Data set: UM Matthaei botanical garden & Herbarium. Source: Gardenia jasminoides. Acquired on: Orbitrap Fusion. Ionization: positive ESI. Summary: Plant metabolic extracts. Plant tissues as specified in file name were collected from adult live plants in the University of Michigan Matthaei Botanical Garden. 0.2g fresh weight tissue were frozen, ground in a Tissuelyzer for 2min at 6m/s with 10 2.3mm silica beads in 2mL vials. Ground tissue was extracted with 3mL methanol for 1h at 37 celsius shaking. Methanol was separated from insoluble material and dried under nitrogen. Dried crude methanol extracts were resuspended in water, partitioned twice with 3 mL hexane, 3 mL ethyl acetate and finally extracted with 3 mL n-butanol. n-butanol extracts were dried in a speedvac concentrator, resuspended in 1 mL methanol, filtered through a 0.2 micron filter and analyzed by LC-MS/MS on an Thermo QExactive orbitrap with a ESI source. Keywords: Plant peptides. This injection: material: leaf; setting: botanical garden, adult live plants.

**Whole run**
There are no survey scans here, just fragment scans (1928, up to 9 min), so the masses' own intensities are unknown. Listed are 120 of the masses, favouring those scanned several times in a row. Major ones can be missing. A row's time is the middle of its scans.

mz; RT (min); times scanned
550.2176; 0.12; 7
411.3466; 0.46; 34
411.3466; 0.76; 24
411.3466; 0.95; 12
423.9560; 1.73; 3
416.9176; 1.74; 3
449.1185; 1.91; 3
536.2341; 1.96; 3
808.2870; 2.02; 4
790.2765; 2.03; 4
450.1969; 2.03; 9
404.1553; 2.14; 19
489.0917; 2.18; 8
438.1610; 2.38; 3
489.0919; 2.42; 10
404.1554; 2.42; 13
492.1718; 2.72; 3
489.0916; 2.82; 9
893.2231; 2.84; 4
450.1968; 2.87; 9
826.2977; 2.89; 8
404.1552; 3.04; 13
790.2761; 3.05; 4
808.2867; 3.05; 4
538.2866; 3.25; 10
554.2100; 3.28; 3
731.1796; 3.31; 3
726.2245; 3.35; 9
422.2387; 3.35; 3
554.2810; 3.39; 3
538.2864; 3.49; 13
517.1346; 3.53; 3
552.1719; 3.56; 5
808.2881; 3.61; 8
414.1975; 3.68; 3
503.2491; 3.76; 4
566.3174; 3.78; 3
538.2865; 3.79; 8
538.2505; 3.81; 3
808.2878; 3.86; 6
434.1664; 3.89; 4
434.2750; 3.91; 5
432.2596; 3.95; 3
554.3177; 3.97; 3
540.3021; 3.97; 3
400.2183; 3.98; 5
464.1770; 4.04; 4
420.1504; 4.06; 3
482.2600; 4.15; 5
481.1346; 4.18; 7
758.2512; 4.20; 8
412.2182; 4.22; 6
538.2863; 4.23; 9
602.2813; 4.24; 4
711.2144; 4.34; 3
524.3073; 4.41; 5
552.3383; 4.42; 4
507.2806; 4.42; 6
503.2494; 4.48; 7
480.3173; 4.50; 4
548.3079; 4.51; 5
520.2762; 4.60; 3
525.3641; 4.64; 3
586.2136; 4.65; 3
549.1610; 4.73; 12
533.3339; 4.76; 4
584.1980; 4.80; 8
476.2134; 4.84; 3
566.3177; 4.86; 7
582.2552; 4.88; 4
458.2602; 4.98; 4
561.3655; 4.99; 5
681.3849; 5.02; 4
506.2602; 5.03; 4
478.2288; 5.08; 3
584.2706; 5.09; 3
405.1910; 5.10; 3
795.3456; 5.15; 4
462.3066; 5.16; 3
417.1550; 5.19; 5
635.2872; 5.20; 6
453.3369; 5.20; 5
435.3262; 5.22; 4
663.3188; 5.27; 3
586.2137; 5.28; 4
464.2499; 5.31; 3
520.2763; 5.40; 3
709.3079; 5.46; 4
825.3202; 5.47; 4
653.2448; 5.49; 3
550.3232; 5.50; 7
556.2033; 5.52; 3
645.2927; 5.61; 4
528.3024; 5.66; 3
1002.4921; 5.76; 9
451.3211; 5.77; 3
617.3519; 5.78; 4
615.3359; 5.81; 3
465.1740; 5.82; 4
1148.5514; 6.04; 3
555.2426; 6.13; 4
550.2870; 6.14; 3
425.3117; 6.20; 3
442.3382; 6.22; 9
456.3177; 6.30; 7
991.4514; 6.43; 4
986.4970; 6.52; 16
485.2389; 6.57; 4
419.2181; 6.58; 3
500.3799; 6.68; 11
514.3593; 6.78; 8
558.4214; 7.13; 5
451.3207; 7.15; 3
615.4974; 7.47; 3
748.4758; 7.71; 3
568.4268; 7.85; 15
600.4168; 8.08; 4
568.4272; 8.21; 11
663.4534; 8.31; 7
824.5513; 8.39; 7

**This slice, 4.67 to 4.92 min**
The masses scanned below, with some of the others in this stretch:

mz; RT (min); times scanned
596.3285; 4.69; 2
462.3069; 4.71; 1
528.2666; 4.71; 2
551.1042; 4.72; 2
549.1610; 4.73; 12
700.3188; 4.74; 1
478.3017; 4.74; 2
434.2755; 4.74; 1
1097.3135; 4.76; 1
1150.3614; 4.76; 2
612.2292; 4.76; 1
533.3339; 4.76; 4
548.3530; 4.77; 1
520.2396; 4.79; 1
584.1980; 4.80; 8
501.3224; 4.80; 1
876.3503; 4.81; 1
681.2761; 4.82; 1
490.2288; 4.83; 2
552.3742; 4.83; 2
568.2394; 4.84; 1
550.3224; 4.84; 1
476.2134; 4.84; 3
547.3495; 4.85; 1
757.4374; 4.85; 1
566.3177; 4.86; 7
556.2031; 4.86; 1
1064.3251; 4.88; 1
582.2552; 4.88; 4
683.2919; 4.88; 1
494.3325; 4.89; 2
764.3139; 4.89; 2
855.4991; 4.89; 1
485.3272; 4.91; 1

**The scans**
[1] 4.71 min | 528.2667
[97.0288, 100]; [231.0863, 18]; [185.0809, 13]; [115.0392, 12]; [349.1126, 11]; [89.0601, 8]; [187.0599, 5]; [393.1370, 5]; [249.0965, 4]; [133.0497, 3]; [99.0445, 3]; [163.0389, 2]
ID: By mass alone: 115.0392 C5H7O3+, 97.0288 C5H5O2+, 89.0601 C4H9O2+.

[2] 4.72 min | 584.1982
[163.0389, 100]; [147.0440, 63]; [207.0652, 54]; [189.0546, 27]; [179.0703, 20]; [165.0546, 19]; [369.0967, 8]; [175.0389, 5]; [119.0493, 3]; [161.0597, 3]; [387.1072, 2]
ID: Ion C26H34NO14+, likely [M+NH4]+ of C26H30O14; structure open. Confidence 1.00.
Peak formulas, by exact mass:
  207.0652: C11H11O4+
  189.0546: C11H9O3+
  179.0703: C10H11O3+
  175.0389: C10H7O3+
  165.0546: C9H9O3+
  163.0389: C9H7O3+
  147.0440: C9H7O2+
Structure candidates for C26H30O14 [M+NH4]+, most likely first:
  10-O-Caffeoyl-6-epiferetoside, COC(=O)C1=COC(OC2OC(CO)C(O)C(O)C2O)C2C(COC(=O)C=Cc3ccc(O)c(O)c3)=CC(O)C12: 22%
  COC(=O)C1=COC(OC2OC(CO)C(O)C(O)C2O)C2C(CO)=CC(OC(=O)C=Cc3ccc(O)c(O)c3)C12 (in silico): 9%
  COC(=O)C1=COC(OC2OC(CO)C(O)C(O)C2O)C2C1C=CC2(O)COC(=O)C=Cc1ccc(O)c(O)c1 (in silico): 6%
  other: 63%

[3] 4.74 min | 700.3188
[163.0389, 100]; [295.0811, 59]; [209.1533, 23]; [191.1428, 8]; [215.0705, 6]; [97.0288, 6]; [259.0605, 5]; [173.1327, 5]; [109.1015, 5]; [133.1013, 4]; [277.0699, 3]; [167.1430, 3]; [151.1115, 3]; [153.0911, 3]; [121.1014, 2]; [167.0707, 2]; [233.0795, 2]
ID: Ion C33H50NO15+, likely [M+NH4]+ of C33H46O15; structure open. Confidence 0.80.
Peak formulas, by exact mass:
  295.0811: C14H15O7+
  259.0605: C14H11O5+
  215.0705: C13H11O3+
  209.1533: C13H21O2+
  191.1428: C13H19O+
  173.1327: C13H17+
  163.0389: C9H7O3+
  133.1013: C10H13+
  109.1015: C8H13+
  97.0288: C5H5O2+

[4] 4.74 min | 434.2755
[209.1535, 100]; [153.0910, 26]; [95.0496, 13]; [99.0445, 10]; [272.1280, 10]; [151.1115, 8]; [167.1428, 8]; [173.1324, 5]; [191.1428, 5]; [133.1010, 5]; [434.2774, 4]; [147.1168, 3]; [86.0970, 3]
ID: Ion C21H40NO8+, likely [M+NH4]+ of C21H36O8; structure open. Confidence 0.74.
Peak formulas, by exact mass:
  434.2774: C21H40NO8+ (precursor)
  209.1535: C13H21O2+
  191.1428: C13H19O+
  173.1324: C13H17+
  167.1428: C11H19O+
  153.0910: C9H13O2+
  151.1115: C10H15O+
  133.1010: C10H13+
  99.0445: C5H7O2+
  95.0496: C6H7O+

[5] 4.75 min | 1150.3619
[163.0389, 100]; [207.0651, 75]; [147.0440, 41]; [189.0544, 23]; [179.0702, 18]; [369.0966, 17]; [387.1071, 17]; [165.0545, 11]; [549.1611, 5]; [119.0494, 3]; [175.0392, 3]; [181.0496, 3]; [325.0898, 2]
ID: Comes out with scan 2, and together they fit one molecule, C26H30O14, as [M+NH4]+ there and [2M+NH4]+ here. The ion is then C52H64NO28+.
Peak formulas, by exact mass:
  387.1071: C20H19O8+
  369.0966: C20H17O7+
  207.0651: C11H11O4+
  189.0544: C11H9O3+
  179.0702: C10H11O3+
  165.0545: C9H9O3+
  163.0389: C9H7O3+
  147.0440: C9H7O2+

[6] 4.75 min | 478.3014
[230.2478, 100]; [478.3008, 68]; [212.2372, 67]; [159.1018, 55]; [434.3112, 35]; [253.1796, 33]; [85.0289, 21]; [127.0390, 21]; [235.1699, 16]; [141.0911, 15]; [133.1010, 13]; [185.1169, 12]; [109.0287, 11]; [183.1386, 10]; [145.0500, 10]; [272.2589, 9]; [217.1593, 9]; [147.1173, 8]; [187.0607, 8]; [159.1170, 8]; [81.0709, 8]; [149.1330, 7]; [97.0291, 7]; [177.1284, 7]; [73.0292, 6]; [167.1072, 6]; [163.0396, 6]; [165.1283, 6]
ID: The ion is C23H44NO9+. A better scan would help confirm this. Confidence 0.93.
Peak formulas, by exact mass:
  478.3008: C23H44NO9+ (precursor)
  434.3112: C22H44NO7+ (CO2 lost)
  272.2589: C16H34NO2+
  253.1796: C15H25O3+
  235.1699: C15H23O2+
  230.2478: C14H32NO+
  217.1593: C15H21O+
  212.2372: C14H30N+
  187.0607: C8H11O5+
  185.1169: C10H17O3+
  183.1386: C11H19O2+
  177.1284: C12H17O+
  167.1072: C10H15O2+
  165.1283: C11H17O+
  163.0396: C9H7O3+
  159.1170: C12H15+
  159.1018: C8H15O3+
  149.1330: C11H17+
  147.1173: C11H15+
  145.0500: C6H9O4+
  141.0911: C8H13O2+
  133.1010: C10H13+
  127.0390: C6H7O3+
  109.0287: C6H5O2+
  97.0291: C5H5O2+
  85.0289: C4H5O2+
  81.0709: C6H9+
  73.0292: C3H5O2+

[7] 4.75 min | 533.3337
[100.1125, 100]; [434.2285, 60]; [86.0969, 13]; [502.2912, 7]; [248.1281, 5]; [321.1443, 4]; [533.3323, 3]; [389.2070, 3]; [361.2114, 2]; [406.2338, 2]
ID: Ion C28H45N4O6+, likely [M+H]+ of C28H44N4O6; structure open. Confidence 0.98.
Peak formulas, by exact mass:
  533.3323: C28H45N4O6+ (precursor)
  502.2912: C27H40N3O6+ (CH5N lost)
  434.2285: C22H32N3O6+ (C6H13N lost)
  321.1443: C16H21N2O5+
  248.1281: C14H18NO3+
  100.1125: C6H14N+
  86.0969: C5H12N+
Structure candidates for C28H44N4O6 [M+H]+, most likely first:
  CCC(C)C(NC)C(=O)NC1C(=O)NC(CC(C)C)C(=O)NC(C(=O)O)Cc2ccc(cc2)OC1C(C)C (in silico): 6%
  CNC(CC(C)C)C(=O)NC1C(=O)NC(CC(C)C)C(=O)NC(C(=O)O)Cc2ccc(cc2)OC1C(C)C (in silico): 4%
  other: 90%

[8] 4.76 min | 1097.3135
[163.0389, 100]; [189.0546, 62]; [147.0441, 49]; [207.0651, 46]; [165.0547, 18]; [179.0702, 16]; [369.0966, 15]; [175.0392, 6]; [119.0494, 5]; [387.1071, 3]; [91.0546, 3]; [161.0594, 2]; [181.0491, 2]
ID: Tentative composition C52H57O26+. Confidence 0.80.
Peak formulas, by exact mass:
  369.0966: C20H17O7+
  207.0651: C11H11O4+
  189.0546: C11H9O3+
  179.0702: C10H11O3+
  175.0392: C10H7O3+
  165.0547: C9H9O3+
  163.0389: C9H7O3+
  147.0441: C9H7O2+
  119.0494: C8H7O+

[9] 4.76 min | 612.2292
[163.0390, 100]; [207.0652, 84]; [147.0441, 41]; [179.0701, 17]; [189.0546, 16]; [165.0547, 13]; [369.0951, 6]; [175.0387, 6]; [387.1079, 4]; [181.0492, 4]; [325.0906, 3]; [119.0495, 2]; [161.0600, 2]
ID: Ion C28H38NO14+, likely [M+NH4]+ of C28H34O14; structure open. Confidence 0.70.
Peak formulas, by exact mass:
  387.1079: C20H19O8+
  207.0652: C11H11O4+
  189.0546: C11H9O3+
  179.0701: C10H11O3+
  175.0387: C10H7O3+
  165.0547: C9H9O3+
  163.0390: C9H7O3+
  147.0441: C9H7O2+

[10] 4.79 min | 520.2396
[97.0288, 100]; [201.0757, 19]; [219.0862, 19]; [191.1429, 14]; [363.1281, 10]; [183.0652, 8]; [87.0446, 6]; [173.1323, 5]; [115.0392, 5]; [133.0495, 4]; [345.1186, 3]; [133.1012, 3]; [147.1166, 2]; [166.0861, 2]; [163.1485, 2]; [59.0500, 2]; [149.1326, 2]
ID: Ion C23H38NO12+, likely [M+NH4]+ of C23H34O12; structure open. Confidence 0.98.
Peak formulas, by exact mass:
  363.1281: C15H23O10+
  219.0862: C9H15O6+
  201.0757: C9H13O5+
  191.1429: C13H19O+
  183.0652: C9H11O4+
  173.1323: C13H17+
  115.0392: C5H7O3+
  97.0288: C5H5O2+
  87.0446: C4H7O2+

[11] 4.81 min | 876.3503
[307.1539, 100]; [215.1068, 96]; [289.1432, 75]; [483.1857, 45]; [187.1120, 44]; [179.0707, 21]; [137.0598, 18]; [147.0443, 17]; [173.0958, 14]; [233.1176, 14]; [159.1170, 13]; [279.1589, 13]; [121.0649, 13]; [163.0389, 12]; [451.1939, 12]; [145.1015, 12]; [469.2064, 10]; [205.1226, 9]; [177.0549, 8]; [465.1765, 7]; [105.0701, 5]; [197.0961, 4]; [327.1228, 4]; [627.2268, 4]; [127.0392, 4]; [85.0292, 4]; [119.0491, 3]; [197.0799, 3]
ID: Tentative composition C39H58NO21+. Confidence 0.59.
Peak formulas, by exact mass:
  483.1857: C23H31O11+
  469.2064: C23H33O10+
  465.1765: C23H29O10+
  451.1939: C33H25NO+•
  307.1539: C17H23O5+
  289.1432: C17H21O4+
  279.1589: C16H23O4+
  233.1176: C14H17O3+
  215.1068: C14H15O2+
  205.1226: C13H17O2+
  197.0961: C14H13O+
  187.1120: C13H15O+
  179.0707: C10H11O3+
  177.0549: C10H9O3+
  173.0958: C12H13O+
  163.0389: C9H7O3+
  159.1170: C12H15+
  147.0443: C9H7O2+
  145.1015: C11H13+
  137.0598: C8H9O2+
  121.0649: C8H9O+
  105.0701: C8H9+

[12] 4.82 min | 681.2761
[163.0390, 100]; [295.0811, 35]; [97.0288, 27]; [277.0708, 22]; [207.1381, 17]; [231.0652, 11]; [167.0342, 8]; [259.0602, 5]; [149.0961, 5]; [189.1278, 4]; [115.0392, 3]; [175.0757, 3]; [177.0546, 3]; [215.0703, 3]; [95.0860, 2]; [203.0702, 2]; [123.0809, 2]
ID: Ranked ion formulas (unconfirmed): C33H45O15+ 0.87. The first would be C33H44O15 as [M+H]+. If C33H45O15+: fragments: 295.0811 C14H15O7+, 277.0708 C14H13O6+, 259.0602 C14H11O5+, 231.0652 C13H11O4+, 207.1381 C13H19O2+, 167.0342 C8H7O4+, 163.0390 C9H7O3+, 149.0961 C10H13O+, 97.0288 C5H5O2+.

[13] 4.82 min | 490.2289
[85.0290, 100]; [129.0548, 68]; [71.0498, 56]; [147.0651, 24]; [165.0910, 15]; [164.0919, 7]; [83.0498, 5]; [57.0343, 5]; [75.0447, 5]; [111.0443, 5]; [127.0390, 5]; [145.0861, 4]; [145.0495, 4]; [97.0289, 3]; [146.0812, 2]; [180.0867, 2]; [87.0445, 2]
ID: Tentatively Eugenol rutinoside, C=CCc1ccc(OC2OC(COC3OC(C)C(O)C(O)C3O)C(O)C(O)C2O)c(OC)c1 or a related isomer (C22H32O11, [M+NH4]+). Confidence 0.52.
Peak formulas, by exact mass:
  165.0910: C10H13O2+
  164.0919: C6H14NO4+
  147.0651: C6H11O4+
  145.0861: C7H13O3+
  129.0548: C6H9O3+
  127.0390: C6H7O3+
  111.0443: C6H7O2+
  85.0290: C4H5O2+
  83.0498: C5H7O+
  75.0447: C3H7O2+
  71.0498: C4H7O+
  57.0343: C3H5O+
Structure candidates for C22H32O11 [M+NH4]+, most likely first:
  Eugenol rutinoside, C=CCc1ccc(OC2OC(COC3OC(C)C(O)C(O)C3O)C(O)C(O)C2O)c(OC)c1: 35%
  other: 65%

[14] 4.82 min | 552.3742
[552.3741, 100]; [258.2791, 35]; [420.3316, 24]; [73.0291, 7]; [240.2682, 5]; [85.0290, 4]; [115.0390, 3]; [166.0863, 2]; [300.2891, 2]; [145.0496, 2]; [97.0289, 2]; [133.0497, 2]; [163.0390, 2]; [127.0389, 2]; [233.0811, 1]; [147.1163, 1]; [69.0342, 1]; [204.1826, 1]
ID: Ranked ion formulas (unconfirmed): C27H54NO10+ 0.73. If C27H54NO10+: peaks explained: 420.3316 C22H46NO6+, 300.2891 C18H38NO2+, 258.2791 C16H36NO+, 240.2682 C16H34N+, 166.0863 C9H12NO2+, 163.0390 C9H7O3+, 145.0496 C6H9O4+, 133.0497 C5H9O4+, 127.0389 C6H7O3+, 115.0390 C5H7O3+, 97.0289 C5H5O2+, 85.0290 C4H5O2+, 73.0291 C3H5O2+. Mass differences fit C5H8O4 to 420.3316.

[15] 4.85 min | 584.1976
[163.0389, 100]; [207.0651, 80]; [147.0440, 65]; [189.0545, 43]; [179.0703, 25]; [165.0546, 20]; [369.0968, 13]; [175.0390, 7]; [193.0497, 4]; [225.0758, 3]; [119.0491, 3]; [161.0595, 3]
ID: Ion C26H34NO14+, likely [M+NH4]+ of C26H30O14; structure open. Confidence 1.00.
Peak formulas, by exact mass:
  207.0651: C11H11O4+
  193.0497: C10H9O4+
  189.0545: C11H9O3+
  179.0703: C10H11O3+
  175.0390: C10H7O3+
  165.0546: C9H9O3+
  163.0389: C9H7O3+
  147.0440: C9H7O2+
Structure candidates for C26H30O14 [M+NH4]+, most likely first:
  10-O-Caffeoyl-6-epiferetoside, COC(=O)C1=COC(OC2OC(CO)C(O)C(O)C2O)C2C(COC(=O)C=Cc3ccc(O)c(O)c3)=CC(O)C12: 22%
  COC(=O)C1=COC(OC2OC(CO)C(O)C(O)C2O)C2C(CO)=CC(OC(=O)C=Cc3ccc(O)c(O)c3)C12 (in silico): 9%
  COC(=O)C1=COC(OC2OC(CO)C(O)C(O)C2O)C2C1C=CC2(O)COC(=O)C=Cc1ccc(O)c(O)c1 (in silico): 6%
  other: 63%

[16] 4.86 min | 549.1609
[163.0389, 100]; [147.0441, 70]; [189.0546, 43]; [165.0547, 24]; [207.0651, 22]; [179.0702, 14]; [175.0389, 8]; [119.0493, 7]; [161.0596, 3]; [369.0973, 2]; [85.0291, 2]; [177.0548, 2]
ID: Elutes with scan 2, and together they fit one molecule, C26H30O14, as [M+NH4]+ there and [M+H-H2O]+ here. That would make the ion C26H29O13+.
Peak formulas, by exact mass:
  207.0651: C11H11O4+
  189.0546: C11H9O3+
  179.0702: C10H11O3+
  175.0389: C10H7O3+
  165.0547: C9H9O3+
  163.0389: C9H7O3+
  147.0441: C9H7O2+
  119.0493: C8H7O+

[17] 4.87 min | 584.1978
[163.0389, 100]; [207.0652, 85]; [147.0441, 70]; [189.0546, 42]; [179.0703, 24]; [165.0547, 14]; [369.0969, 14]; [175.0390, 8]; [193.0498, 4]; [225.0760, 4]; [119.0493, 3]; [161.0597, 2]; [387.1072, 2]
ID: Ion C26H34NO14+, likely [M+NH4]+ of C26H30O14; structure open. Confidence 1.00.
Peak formulas, by exact mass:
  207.0652: C11H11O4+
  189.0546: C11H9O3+
  179.0703: C10H11O3+
  175.0390: C10H7O3+
  165.0547: C9H9O3+
  163.0389: C9H7O3+
  147.0441: C9H7O2+
Structure candidates for C26H30O14 [M+NH4]+, most likely first:
  10-O-Caffeoyl-6-epiferetoside, COC(=O)C1=COC(OC2OC(CO)C(O)C(O)C2O)C2C(COC(=O)C=Cc3ccc(O)c(O)c3)=CC(O)C12: 22%
  COC(=O)C1=COC(OC2OC(CO)C(O)C(O)C2O)C2C(CO)=CC(OC(=O)C=Cc3ccc(O)c(O)c3)C12 (in silico): 9%
  COC(=O)C1=COC(OC2OC(CO)C(O)C(O)C2O)C2C1C=CC2(O)COC(=O)C=Cc1ccc(O)c(O)c1 (in silico): 6%
  other: 63%

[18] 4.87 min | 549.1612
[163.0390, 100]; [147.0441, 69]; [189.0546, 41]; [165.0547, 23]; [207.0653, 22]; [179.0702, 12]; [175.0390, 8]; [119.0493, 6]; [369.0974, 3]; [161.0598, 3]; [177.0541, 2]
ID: Appears at about the same time as scan 2, and the two masses fit one molecule, C26H30O14, as [M+NH4]+ there and [M+H-H2O]+ here. The ion is then C26H29O13+.
Peak formulas, by exact mass:
  207.0653: C11H11O4+
  189.0546: C11H9O3+
  179.0702: C10H11O3+
  175.0390: C10H7O3+
  165.0547: C9H9O3+
  163.0390: C9H7O3+
  147.0441: C9H7O2+
  119.0493: C8H7O+

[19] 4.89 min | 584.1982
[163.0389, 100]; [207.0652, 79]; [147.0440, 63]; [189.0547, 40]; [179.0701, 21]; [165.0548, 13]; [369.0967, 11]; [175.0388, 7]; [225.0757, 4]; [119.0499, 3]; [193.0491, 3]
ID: Ion C26H34NO14+, likely [M+NH4]+ of C26H30O14; structure open. Confidence 1.00. Class: Prenol lipids.
Peak formulas, by exact mass:
  225.0757: C11H13O5+
  207.0652: C11H11O4+
  189.0547: C11H9O3+
  179.0701: C10H11O3+
  175.0388: C10H7O3+
  165.0548: C9H9O3+
  163.0389: C9H7O3+
  147.0440: C9H7O2+
Structure candidates for C26H30O14 [M+NH4]+, most likely first:
  10-O-Caffeoyl-6-epiferetoside, COC(=O)C1=COC(OC2OC(CO)C(O)C(O)C2O)C2C(COC(=O)C=Cc3ccc(O)c(O)c3)=CC(O)C12: 22%
  COC(=O)C1=COC(OC2OC(CO)C(O)C(O)C2O)C2C(CO)=CC(OC(=O)C=Cc3ccc(O)c(O)c3)C12 (in silico): 9%
  COC(=O)C1=COC(OC2OC(CO)C(O)C(O)C2O)C2C1C=CC2(O)COC(=O)C=Cc1ccc(O)c(O)c1 (in silico): 6%
  other: 63%

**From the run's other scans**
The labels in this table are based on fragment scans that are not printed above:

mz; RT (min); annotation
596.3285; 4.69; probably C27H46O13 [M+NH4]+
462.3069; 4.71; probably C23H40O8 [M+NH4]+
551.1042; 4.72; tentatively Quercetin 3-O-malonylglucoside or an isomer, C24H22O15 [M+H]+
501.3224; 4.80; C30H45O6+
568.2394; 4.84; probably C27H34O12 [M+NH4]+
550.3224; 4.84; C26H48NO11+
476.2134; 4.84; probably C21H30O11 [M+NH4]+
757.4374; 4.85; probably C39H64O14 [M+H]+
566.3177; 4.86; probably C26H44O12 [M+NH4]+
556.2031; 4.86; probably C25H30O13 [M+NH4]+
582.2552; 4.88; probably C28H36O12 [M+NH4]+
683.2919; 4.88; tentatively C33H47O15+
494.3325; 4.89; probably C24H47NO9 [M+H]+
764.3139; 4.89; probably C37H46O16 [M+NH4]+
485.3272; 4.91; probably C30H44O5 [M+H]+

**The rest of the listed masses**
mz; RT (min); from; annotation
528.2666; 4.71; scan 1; unlabelled
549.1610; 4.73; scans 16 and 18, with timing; probably [M+H-H2O]+ of the molecule that gives 584.1980 (C26H30O14)
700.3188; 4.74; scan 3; probably C33H46O15 [M+NH4]+
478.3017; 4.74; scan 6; probably C23H44NO9+
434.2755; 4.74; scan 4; probably C21H36O8 [M+NH4]+
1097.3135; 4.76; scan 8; tentatively C52H57O26+
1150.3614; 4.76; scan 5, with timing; probably [2M+NH4]+ of the molecule that gives 584.1980 (C26H30O14)
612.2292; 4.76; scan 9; probably C28H34O14 [M+NH4]+
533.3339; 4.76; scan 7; probably C28H44N4O6 [M+H]+
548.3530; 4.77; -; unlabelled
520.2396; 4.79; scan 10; probably C23H34O12 [M+NH4]+
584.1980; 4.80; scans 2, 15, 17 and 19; probably C26H30O14 [M+NH4]+
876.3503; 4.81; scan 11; tentatively C39H58NO21+
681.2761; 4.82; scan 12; unlabelled
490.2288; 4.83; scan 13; tentatively Eugenol rutinoside or an isomer, C22H32O11 [M+NH4]+
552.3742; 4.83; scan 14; unlabelled
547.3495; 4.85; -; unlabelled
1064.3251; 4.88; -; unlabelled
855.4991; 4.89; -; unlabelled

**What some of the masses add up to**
- At 4.80 min, 3 masses probably come from one molecule, C26H30O14: 584.1980 [M+NH4]+, 549.1610 [M+H-H2O]+ and 1150.3614 [2M+NH4]+.